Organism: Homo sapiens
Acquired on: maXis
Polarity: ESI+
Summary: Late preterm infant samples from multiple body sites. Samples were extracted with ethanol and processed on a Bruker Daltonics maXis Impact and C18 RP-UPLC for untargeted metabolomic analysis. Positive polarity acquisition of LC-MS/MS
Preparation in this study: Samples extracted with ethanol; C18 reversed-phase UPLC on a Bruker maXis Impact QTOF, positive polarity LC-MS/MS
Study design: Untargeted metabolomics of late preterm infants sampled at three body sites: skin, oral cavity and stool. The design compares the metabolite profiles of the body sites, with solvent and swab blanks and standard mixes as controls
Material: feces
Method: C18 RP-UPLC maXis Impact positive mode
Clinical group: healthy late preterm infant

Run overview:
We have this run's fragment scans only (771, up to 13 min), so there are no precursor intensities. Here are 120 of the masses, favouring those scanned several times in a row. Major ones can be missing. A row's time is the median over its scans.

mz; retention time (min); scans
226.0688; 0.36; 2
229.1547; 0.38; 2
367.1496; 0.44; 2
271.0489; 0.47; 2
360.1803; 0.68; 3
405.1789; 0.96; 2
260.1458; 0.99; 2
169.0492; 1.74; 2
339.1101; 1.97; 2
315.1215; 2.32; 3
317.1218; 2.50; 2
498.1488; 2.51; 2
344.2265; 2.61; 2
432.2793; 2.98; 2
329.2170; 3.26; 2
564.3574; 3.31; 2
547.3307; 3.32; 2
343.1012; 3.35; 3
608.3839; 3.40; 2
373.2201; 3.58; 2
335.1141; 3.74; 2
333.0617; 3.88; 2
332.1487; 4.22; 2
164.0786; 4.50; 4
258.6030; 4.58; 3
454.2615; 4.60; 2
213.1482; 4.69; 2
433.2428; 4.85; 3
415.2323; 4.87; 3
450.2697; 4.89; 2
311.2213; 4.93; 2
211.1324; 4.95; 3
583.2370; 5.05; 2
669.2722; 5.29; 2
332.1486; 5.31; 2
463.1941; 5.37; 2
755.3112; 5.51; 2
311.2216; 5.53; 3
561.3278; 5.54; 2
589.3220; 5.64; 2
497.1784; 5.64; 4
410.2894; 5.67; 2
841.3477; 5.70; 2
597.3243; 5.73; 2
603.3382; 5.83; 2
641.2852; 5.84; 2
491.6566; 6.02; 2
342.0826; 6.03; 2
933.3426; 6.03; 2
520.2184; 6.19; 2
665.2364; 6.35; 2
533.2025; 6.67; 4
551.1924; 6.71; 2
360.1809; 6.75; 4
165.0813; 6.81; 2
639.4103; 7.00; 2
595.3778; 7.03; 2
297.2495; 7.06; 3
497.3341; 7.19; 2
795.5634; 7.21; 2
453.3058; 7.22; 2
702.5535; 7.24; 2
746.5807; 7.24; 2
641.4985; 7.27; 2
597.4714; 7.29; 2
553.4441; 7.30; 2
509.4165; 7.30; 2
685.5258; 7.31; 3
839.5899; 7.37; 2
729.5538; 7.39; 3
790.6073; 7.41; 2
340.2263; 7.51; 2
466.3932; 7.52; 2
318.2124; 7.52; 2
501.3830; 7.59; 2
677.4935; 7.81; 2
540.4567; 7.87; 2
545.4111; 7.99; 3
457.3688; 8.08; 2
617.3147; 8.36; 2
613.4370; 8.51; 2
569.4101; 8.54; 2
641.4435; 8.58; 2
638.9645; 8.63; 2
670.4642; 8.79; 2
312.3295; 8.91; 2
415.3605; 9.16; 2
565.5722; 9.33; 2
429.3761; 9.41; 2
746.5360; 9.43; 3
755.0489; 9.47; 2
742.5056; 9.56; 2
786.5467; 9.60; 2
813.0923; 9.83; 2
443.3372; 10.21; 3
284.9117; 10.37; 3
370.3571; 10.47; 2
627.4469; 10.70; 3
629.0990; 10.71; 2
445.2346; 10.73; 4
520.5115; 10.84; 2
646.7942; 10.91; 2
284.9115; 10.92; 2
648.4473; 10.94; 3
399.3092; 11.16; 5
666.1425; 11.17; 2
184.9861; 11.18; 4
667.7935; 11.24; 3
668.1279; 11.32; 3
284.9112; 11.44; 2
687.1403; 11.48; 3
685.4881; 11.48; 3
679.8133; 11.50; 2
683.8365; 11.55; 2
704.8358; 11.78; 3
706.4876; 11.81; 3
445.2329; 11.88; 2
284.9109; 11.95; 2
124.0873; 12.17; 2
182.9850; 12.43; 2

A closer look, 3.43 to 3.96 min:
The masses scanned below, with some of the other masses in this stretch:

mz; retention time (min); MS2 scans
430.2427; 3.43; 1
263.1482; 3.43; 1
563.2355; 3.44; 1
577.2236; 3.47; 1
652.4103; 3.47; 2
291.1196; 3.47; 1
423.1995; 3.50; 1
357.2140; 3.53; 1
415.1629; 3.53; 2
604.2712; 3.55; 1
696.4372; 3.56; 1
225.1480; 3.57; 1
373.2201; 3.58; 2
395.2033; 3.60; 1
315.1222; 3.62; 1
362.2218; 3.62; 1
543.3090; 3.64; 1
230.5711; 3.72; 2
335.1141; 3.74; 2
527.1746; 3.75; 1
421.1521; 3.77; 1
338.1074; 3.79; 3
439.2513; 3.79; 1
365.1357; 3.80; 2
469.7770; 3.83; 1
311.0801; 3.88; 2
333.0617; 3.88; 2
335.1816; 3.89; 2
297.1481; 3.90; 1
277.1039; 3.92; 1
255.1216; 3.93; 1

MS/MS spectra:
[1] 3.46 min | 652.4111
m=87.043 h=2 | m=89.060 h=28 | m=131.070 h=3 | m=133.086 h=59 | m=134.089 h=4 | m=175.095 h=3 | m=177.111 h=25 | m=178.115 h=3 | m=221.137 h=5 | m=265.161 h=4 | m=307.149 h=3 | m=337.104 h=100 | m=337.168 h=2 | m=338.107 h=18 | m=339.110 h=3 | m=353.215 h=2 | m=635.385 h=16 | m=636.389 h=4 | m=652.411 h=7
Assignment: The ion is C28H62NO15+. Estimated probability 0.98.
Annotated peaks: 652.411: C28H62NO15+ (precursor) | 635.385: C28H59O15+ loss of NH3 | 265.161: C19H21O+ | 221.137: C10H21O5+ | 177.111: C8H17O4+ | 133.086: C6H13O3+ | 89.060: C4H9O2+

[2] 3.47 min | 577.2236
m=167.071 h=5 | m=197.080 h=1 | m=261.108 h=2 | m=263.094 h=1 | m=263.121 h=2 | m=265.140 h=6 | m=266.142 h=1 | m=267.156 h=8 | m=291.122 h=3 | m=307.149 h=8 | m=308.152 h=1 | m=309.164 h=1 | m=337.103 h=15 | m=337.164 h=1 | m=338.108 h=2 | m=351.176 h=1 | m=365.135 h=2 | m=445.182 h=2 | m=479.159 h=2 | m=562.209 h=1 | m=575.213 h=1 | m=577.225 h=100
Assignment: [M+Na]+ of C27H38O12; a weak lead is Ssioriside, COc1cc(CC(CO)C(COC2OCC(O)C(O)C2O)Cc2cc(OC)c(O)c(OC)c2)cc(OC)c1O or something close to it. Estimated probability 0.51. Class: Lignan glycosides. Another ion of the same compound would help confirm this.
Annotated peaks: 577.225: C27H38NaO12+ (precursor) | 479.159: C23H27O11+ | 445.182: C22H30NaO8+ loss of C5H8O4 | 365.135: C20H22NaO5+ | 351.176: C17H28NaO6+ | 337.103: C18H18NaO5+ | 267.156: C13H24NaO4+ | 265.140: C13H22NaO4+ | 263.094: C14H15O5+ | 261.108: C13H18NaO4+ | 167.071: C9H11O3+

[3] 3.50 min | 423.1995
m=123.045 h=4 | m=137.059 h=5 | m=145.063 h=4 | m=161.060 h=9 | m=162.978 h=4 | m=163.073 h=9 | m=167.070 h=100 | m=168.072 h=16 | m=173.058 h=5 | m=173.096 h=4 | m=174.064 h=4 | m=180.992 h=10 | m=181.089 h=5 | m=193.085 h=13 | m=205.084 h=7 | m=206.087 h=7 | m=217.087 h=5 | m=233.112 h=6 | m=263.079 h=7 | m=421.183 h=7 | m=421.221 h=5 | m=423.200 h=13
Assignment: [M+H]+ of C22H30O8; best candidate, uncertain: 5,5'-Dimethoxysecoisolariciresinol, COc1cc(CC(CO)C(CO)Cc2cc(OC)c(O)c(OC)c2)cc(OC)c1O. Estimated probability 0.56.
Annotated peaks: 423.200: C22H31O8+ (precursor) | 263.079: C10H15O8+ loss of C12H16 | 217.087: C13H13O3+ | 205.084: C12H13O3+ | 193.085: C11H13O3+ | 173.058: C11H9O2+ | 167.070: C9H11O3+ | 161.060: C10H9O2+ | 145.063: C10H9O+ | 137.059: C8H9O2+ | 123.045: C7H7O2+
Possible structures for C22H30O8 [M+H]+ (probability): 5,5'-Dimethoxysecoisolariciresinol, COc1cc(CC(CO)C(CO)Cc2cc(OC)c(O)c(OC)c2)cc(OC)c1O 0.56 | COc1cc(CC(O)C(O)CC(O)CCc2cc(OC)c(O)c(OC)c2)ccc1O 0.04 | something else 0.40

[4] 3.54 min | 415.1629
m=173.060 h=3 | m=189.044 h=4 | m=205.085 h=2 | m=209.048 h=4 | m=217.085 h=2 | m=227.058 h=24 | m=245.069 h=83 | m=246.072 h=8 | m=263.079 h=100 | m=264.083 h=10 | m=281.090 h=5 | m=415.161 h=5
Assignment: Ion formula probably C19H27O10+. Possibly formed in the source. Much of the strong signal is not assigned to this ion.

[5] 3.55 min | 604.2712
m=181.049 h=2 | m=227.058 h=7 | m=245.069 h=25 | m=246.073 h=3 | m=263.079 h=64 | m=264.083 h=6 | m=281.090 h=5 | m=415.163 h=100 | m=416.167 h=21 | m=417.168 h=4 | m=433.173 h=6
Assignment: Ion formula probably C30H39N5NaO7+. Another ion of the same compound would help confirm this. Estimated probability 0.71.

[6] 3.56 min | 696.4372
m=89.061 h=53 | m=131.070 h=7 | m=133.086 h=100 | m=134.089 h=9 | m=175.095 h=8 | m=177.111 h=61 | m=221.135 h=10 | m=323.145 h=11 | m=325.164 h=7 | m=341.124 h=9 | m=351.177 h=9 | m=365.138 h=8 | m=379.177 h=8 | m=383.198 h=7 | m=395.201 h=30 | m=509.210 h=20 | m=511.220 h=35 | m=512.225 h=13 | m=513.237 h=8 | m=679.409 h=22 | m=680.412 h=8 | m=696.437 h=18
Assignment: Likely HO-PEG15-OH, OCCOCCOCCOCCOCCOCCOCCOCCOCCOCCOCCOCCOCCOCCOCCO or a close isomer (C30H62O16, [M+NH4]+). Estimated probability 0.78. Class: Organooxygen compounds.
Annotated peaks: 696.437: C30H66NO16+ (precursor) | 679.409: C30H63O16+ loss of NH3 | 511.220: C18H39O16+ loss of C12H27N | 379.177: C20H27O7+ | 341.124: C16H21O8+ | 325.164: C17H25O6+ | 323.145: C24H19O+ | 177.111: C8H17O4+ | 175.095: C8H15O4+ | 133.086: C6H13O3+ | 131.070: C6H11O3+ | 89.061: C4H9O2+
Possible structures for C30H62O16 [M+NH4]+ (probability): HO-PEG15-OH, OCCOCCOCCOCCOCCOCCOCCOCCOCCOCCOCCOCCOCCOCCOCCO 0.42 | something else 0.58

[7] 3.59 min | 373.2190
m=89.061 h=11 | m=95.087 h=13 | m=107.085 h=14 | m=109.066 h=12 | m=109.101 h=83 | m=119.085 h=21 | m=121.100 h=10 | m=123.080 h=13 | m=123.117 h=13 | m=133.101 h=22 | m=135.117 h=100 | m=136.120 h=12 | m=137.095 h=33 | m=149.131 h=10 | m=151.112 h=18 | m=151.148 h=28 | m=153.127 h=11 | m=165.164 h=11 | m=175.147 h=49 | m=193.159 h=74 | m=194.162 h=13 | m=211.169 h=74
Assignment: Ion C19H33O7+, likely [M+H]+ of C19H32O7; structure open. Estimated probability 0.97.
Annotated peaks: 211.169: C13H23O2+ loss of C6H10O5 | 193.159: C13H21O+ loss of C6H12O6 | 175.147: C13H19+ loss of C6H14O7 | 165.164: C12H21+ | 153.127: C10H17O+ | 151.148: C11H19+ | 151.112: C10H15O+ | 149.131: C11H17+ | 137.095: C9H13O+ | 135.117: C10H15+ | 133.101: C10H13+ | 123.117: C9H15+ | 123.080: C8H11O+ | 121.100: C9H13+ | 119.085: C9H11+ | 109.101: C8H13+ | 109.066: C7H9O+ | 107.085: C8H11+ | 95.087: C7H11+ | 89.061: C4H9O2+
Possible structures for C19H32O7 [M+H]+ (probability): CC1=CC(=O)CC(C)(C)C1CCC(C)OC1OC(CO)C(O)C(O)C1O 0.12 | something else 0.88

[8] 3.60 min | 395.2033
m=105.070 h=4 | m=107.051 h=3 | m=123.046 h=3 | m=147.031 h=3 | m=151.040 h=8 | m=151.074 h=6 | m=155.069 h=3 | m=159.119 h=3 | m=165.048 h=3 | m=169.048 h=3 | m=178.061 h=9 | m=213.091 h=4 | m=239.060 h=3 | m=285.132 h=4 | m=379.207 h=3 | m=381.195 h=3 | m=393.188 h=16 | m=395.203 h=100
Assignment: Elutes with scan 7, and together they fit one molecule, C19H32O7, as [M+H]+ there and [M+Na]+ here. So this ion is probably C19H32NaO7+.
Annotated peaks: 395.203: C19H32NaO7+ (precursor) | 213.091: C14H13O2+ | 151.040: C8H7O3+ | 123.046: C7H7O2+ | 105.070: C8H9+

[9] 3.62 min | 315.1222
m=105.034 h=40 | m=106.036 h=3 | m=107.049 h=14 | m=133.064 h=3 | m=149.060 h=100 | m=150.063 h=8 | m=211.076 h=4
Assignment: [M+H]+ of C18H18O5; best candidate, uncertain: Diethylene glycol dibenzoate, O=C(OCCOCCOC(=O)c1ccccc1)c1ccccc1. Estimated probability 0.55.
Annotated peaks: 211.076: C14H11O2+ loss of C4H8O3 | 149.060: C9H9O2+ loss of C9H10O3 | 107.049: C7H7O+ | 105.034: C7H5O+
Possible structures for C18H18O5 [M+H]+ (probability): Diethylene glycol dibenzoate, O=C(OCCOCCOC(=O)c1ccccc1)c1ccccc1 0.55 | something else 0.45

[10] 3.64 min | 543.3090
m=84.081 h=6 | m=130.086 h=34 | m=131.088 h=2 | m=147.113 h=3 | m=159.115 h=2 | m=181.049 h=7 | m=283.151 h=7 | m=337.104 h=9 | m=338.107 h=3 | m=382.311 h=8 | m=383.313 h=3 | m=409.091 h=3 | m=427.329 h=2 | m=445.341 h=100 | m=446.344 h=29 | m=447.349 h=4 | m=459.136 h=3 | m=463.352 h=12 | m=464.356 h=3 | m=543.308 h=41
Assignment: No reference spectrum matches. No confident formula. Mass differences fit SO3 to 463.352. By mass alone: 84.081 C5H10N+.

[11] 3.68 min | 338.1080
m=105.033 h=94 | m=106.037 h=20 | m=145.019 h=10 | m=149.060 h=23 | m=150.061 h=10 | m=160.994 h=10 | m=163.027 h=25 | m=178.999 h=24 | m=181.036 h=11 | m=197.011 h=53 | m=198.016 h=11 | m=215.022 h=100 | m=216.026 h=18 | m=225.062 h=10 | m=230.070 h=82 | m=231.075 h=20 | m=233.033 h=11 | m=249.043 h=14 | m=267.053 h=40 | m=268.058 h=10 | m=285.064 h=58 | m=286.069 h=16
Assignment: Ion formula probably C18H18NaO5+. What was isolated is the M+1 isotope of that ion.

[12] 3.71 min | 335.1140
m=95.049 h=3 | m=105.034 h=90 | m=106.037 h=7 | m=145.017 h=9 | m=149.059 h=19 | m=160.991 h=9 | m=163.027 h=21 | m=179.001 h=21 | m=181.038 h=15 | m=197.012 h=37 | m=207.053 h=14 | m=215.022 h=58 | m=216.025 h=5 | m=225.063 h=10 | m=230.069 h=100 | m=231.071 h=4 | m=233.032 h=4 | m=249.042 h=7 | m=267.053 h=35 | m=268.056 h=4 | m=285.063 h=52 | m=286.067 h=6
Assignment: Reads as metal adduct ion. Estimated probability 0.66.

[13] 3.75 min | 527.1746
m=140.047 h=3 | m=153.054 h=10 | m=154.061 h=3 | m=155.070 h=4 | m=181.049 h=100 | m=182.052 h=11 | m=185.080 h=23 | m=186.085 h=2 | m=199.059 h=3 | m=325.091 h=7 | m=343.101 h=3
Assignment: [M+H]+ of C24H30O13; a weak lead is COc1cc(C(=O)OCC2OC(Oc3cc(OC)c(OC)c(OC)c3)C(O)C(O)C2O)cc(OC)c1O or something close to it. Estimated probability 0.53.
Annotated peaks: 325.091: C15H17O8+ | 185.080: C9H13O4+ | 181.049: C9H9O4+ | 155.070: C8H11O3+ | 153.054: C8H9O3+
Possible structures for C24H30O13 [M+H]+ (probability): COc1cc(C(=O)OCC2OC(Oc3cc(OC)c(OC)c(OC)c3)C(O)C(O)C2O)cc(OC)c1O 0.12 | COc1cc(OC)c(OC2OC(COC(=O)c3cc(OC)c(O)c(OC)c3)C(O)C(O)C2O)c(OC)c1 (in silico) 0.04 | something else 0.84

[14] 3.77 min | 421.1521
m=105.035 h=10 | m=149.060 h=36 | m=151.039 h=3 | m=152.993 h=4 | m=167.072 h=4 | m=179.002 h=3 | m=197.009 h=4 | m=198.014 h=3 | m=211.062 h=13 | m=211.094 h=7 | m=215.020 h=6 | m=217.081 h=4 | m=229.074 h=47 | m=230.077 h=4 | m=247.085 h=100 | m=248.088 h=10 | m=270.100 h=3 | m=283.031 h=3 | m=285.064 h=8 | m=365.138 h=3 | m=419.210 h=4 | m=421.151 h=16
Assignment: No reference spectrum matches. Tentative formulas, best first: C22H21N4O5+ 0.10; C19H25N4O5S+ 0.08.

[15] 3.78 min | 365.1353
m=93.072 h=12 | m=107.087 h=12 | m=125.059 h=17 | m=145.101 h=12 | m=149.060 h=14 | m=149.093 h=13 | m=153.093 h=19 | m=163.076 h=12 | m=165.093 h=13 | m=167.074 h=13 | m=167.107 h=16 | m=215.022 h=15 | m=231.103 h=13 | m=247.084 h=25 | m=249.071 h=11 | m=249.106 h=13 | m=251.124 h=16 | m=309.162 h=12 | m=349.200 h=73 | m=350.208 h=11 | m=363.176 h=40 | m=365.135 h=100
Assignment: The ion is C20H22NaO5+. Another ion of the same compound would help confirm this.

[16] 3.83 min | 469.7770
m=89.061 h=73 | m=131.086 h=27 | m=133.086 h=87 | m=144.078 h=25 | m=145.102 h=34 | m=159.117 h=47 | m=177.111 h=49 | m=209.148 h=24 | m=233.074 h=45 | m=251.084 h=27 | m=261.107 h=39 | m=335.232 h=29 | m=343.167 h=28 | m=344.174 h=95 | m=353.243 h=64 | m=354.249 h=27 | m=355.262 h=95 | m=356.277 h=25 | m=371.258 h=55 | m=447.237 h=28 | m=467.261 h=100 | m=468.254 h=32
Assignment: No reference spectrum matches. No confident formula. By mass alone: 145.102 C11H13+, 89.061 C4H9O2+. Often a marker: 89.061 (polyethylene glycol unit); isomers are possible.

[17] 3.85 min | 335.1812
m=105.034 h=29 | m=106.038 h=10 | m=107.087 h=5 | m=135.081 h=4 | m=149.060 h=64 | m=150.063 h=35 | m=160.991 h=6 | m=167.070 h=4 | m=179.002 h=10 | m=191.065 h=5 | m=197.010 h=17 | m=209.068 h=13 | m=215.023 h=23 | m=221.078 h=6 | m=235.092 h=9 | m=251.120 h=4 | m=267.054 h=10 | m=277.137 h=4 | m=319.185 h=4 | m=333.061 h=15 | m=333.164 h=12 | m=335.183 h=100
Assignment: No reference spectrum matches. Tentative formulas, best first: C14H27N2O7+ 0.10. By mass alone: 107.087 C8H11+.

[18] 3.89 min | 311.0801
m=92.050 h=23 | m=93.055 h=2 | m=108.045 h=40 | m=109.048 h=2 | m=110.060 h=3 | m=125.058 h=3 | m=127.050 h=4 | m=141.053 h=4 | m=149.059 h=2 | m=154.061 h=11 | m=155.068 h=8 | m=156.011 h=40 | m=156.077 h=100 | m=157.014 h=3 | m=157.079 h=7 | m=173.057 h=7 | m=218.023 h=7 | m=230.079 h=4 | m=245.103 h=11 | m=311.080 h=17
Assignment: [M+H]+ of C12H14N4O4S, probably Sulfadimethoxine, COc1cc(NS(=O)(=O)c2ccc(N)cc2)nc(OC)n1. Estimated probability 0.79.
Annotated peaks: 311.080: C12H15N4O4S+ (precursor) | 245.103: C12H13N4O2+ loss of H2O2S | 218.023: C6H8N3O4S+ (*S(=O)(=O)Nc1cc(OC)nc(OC)n1) | 173.057: C6H9N2O4+ loss of C6H6N2S | 156.077: C6H10N3O2+ (*Nc1cc(OC)nc(OC)n1) | 156.011: C6H6NO2S+ (*S(=O)(=O)c1ccc(N)cc1) | 154.061: C6H8N3O2+ (*Nc1cc(OC)nc(OC)n1) | 108.045: C6H6NO+ | 92.050: C6H6N+ (*c1ccc(N)cc1)
Possible structures for C12H14N4O4S [M+H]+ (probability): Sulfadimethoxine, COc1cc(NS(=O)(=O)c2ccc(N)cc2)nc(OC)n1 0.79 | sulphamoprine, COc1cc(OC)nc(NS(=O)(=O)c2ccc(N)cc2)n1 0.09 | Sulfadoxine, COc1ncnc(NS(=O)(=O)c2ccc(N)cc2)c1OC 0.05 | something else 0.07

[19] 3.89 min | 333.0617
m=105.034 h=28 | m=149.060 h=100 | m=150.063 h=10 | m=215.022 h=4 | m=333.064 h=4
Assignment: Elutes with scan 18, and together they fit one molecule, C12H14N4O4S, as [M+H]+ there and [M+Na]+ here. [M+Na]+ of C12H14N4O4S, probably Sulfadimethoxine, COc1cc(NS(=O)(=O)c2ccc(N)cc2)nc(OC)n1. Another ion of the same compound would help confirm this. Estimated probability 0.74.
Annotated peaks: 333.064: C12H14N4NaO4S+ (precursor) | 149.060: C9H9O2+ loss of C3H5N4NaO2S | 105.034: C7H5O+

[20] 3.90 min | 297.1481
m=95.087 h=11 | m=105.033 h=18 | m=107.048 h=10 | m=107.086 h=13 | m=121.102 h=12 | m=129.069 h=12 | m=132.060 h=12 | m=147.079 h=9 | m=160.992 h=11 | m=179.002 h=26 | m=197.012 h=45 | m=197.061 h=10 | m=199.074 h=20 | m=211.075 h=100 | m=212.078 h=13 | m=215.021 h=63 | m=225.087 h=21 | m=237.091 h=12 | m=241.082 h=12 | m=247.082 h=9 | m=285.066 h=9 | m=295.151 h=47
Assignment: Ion formula probably C19H21O3+. Much of the strong signal is not assigned to this ion.

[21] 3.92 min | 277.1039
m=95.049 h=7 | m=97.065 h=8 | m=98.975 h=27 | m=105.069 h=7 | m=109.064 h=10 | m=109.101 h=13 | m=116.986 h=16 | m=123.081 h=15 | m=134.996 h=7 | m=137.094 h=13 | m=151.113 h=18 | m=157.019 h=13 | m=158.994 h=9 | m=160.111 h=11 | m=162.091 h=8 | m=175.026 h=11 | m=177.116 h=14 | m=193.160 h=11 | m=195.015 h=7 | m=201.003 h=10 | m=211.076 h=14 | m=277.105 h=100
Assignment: Ion formula probably C13H18NaO5+. A better scan would help confirm this.

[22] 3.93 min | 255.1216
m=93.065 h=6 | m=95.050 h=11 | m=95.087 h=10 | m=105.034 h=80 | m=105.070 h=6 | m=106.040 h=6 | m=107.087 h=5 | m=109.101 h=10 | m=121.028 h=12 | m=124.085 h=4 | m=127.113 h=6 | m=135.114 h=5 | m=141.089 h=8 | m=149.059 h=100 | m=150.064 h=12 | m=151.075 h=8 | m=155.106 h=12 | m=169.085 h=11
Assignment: [M+H]+ of C13H18O5, probably 2-[2-(2-hydroxyethoxy)ethoxy]ethyl benzoate, O=C(OCCOCCOCCO)c1ccccc1. Estimated probability 0.76. Class: Benzene and substituted derivatives.
Annotated peaks: 169.085: C9H13O3+ loss of C4H6O2 | 155.106: C9H15O2+ loss of C4H4O3 | 151.075: C9H11O2+ (*CCOC(=O)c1ccccc1) | 149.059: C9H9O2+ (*CCOC(=O)c1ccccc1) | 141.089: C8H13O2+ loss of C5H6O3 | 127.113: C8H15O+ loss of C5H4O4 | 121.028: C7H5O2+ (*OC(=O)c1ccccc1) | 109.101: C8H13+ loss of C5H6O5 | 107.087: C8H11+ loss of C5H8O5 | 105.070: C8H9+ loss of C5H10O5 | 105.034: C7H5O+ benzoyl | 95.087: C7H11+ loss of C6H8O5 | 95.050: C6H7O+ loss of C7H12O4
Possible structures for C13H18O5 [M+H]+ (probability): 2-[2-(2-hydroxyethoxy)ethoxy]ethyl benzoate, O=C(OCCOCCOCCO)c1ccccc1 0.76 | something else 0.24

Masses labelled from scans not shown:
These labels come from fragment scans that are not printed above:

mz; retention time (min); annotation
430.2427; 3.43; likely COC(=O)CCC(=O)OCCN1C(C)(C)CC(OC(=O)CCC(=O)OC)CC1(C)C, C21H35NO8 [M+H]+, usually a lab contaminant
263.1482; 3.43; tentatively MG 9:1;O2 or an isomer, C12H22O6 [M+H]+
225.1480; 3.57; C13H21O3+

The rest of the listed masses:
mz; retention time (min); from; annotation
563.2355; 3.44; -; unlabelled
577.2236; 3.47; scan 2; tentatively Ssioriside or an isomer, C27H38O12 [M+Na]+
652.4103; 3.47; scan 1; C28H62NO15+, in a PEG-type series, so probably a contaminant
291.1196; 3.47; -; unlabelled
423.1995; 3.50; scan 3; tentatively 5,5'-Dimethoxysecoisolariciresinol, C22H30O8 [M+H]+
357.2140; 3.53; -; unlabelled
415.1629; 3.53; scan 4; tentatively C19H27O10+ (the spectrum may be mixed)
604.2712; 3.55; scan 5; tentatively C30H39N5NaO7+
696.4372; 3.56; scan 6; likely HO-PEG15-OH or an isomer, C30H62O16 [M+NH4]+, usually a lab contaminant
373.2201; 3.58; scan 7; probably C19H32O7 [M+H]+
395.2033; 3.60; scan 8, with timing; probably [M+Na]+ of the molecule that gives 373.2201 (C19H32O7)
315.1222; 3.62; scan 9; tentatively Diethylene glycol dibenzoate, C18H18O5 [M+H]+, usually a lab contaminant
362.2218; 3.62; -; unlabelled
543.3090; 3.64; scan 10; unlabelled
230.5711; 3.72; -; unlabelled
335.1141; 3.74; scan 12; probably a metal adduct ion
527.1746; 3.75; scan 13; tentatively COc1cc(C(=O)OCC2OC(Oc3cc(OC)c(OC)c(OC)c3)C(O)C(O)C2O)cc(OC)c1O or an isomer, C24H30O13 [M+H]+
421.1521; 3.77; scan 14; unlabelled
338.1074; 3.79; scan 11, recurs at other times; perhaps an isotope peak of C18H18NaO5+ (perhaps background, or a peak's tail)
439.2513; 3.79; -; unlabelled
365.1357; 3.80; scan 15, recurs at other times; probably C20H22NaO5+ (perhaps background, or a peak's tail)
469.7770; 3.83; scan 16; unlabelled
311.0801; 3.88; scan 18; likely Sulfadimethoxine, C12H14N4O4S [M+H]+, often an added standard
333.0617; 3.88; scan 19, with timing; probably [M+Na]+ of the molecule that gives 311.0801 (likely Sulfadimethoxine), often an added standard
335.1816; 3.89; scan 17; unlabelled
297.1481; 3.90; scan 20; tentatively C19H21O3+ (the spectrum may be mixed)
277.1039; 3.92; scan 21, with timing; probably [M+Na]+ of the molecule that gives 255.1216 (likely 2-[2-(2-hydroxyethoxy)ethoxy]ethyl benzoate), usually a lab contaminant
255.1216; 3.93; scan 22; likely 2-[2-(2-hydroxyethoxy)ethoxy]ethyl benzoate, C13H18O5 [M+H]+, usually a lab contaminant

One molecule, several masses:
- At 3.58 min, 2 masses probably come from one molecule, C19H32O7: 373.2201 [M+H]+ and 395.2033 [M+Na]+.
- At 3.88 min, 2 masses probably come from one molecule, likely Sulfadimethoxine (C12H14N4O4S), often an added standard: 311.0801 [M+H]+ and 333.0617 [M+Na]+.
- At 3.93 min, 2 masses probably come from one molecule, likely 2-[2-(2-hydroxyethoxy)ethoxy]ethyl benzoate (C13H18O5), usually a lab contaminant: 255.1216 [M+H]+ and 277.1039 [M+Na]+.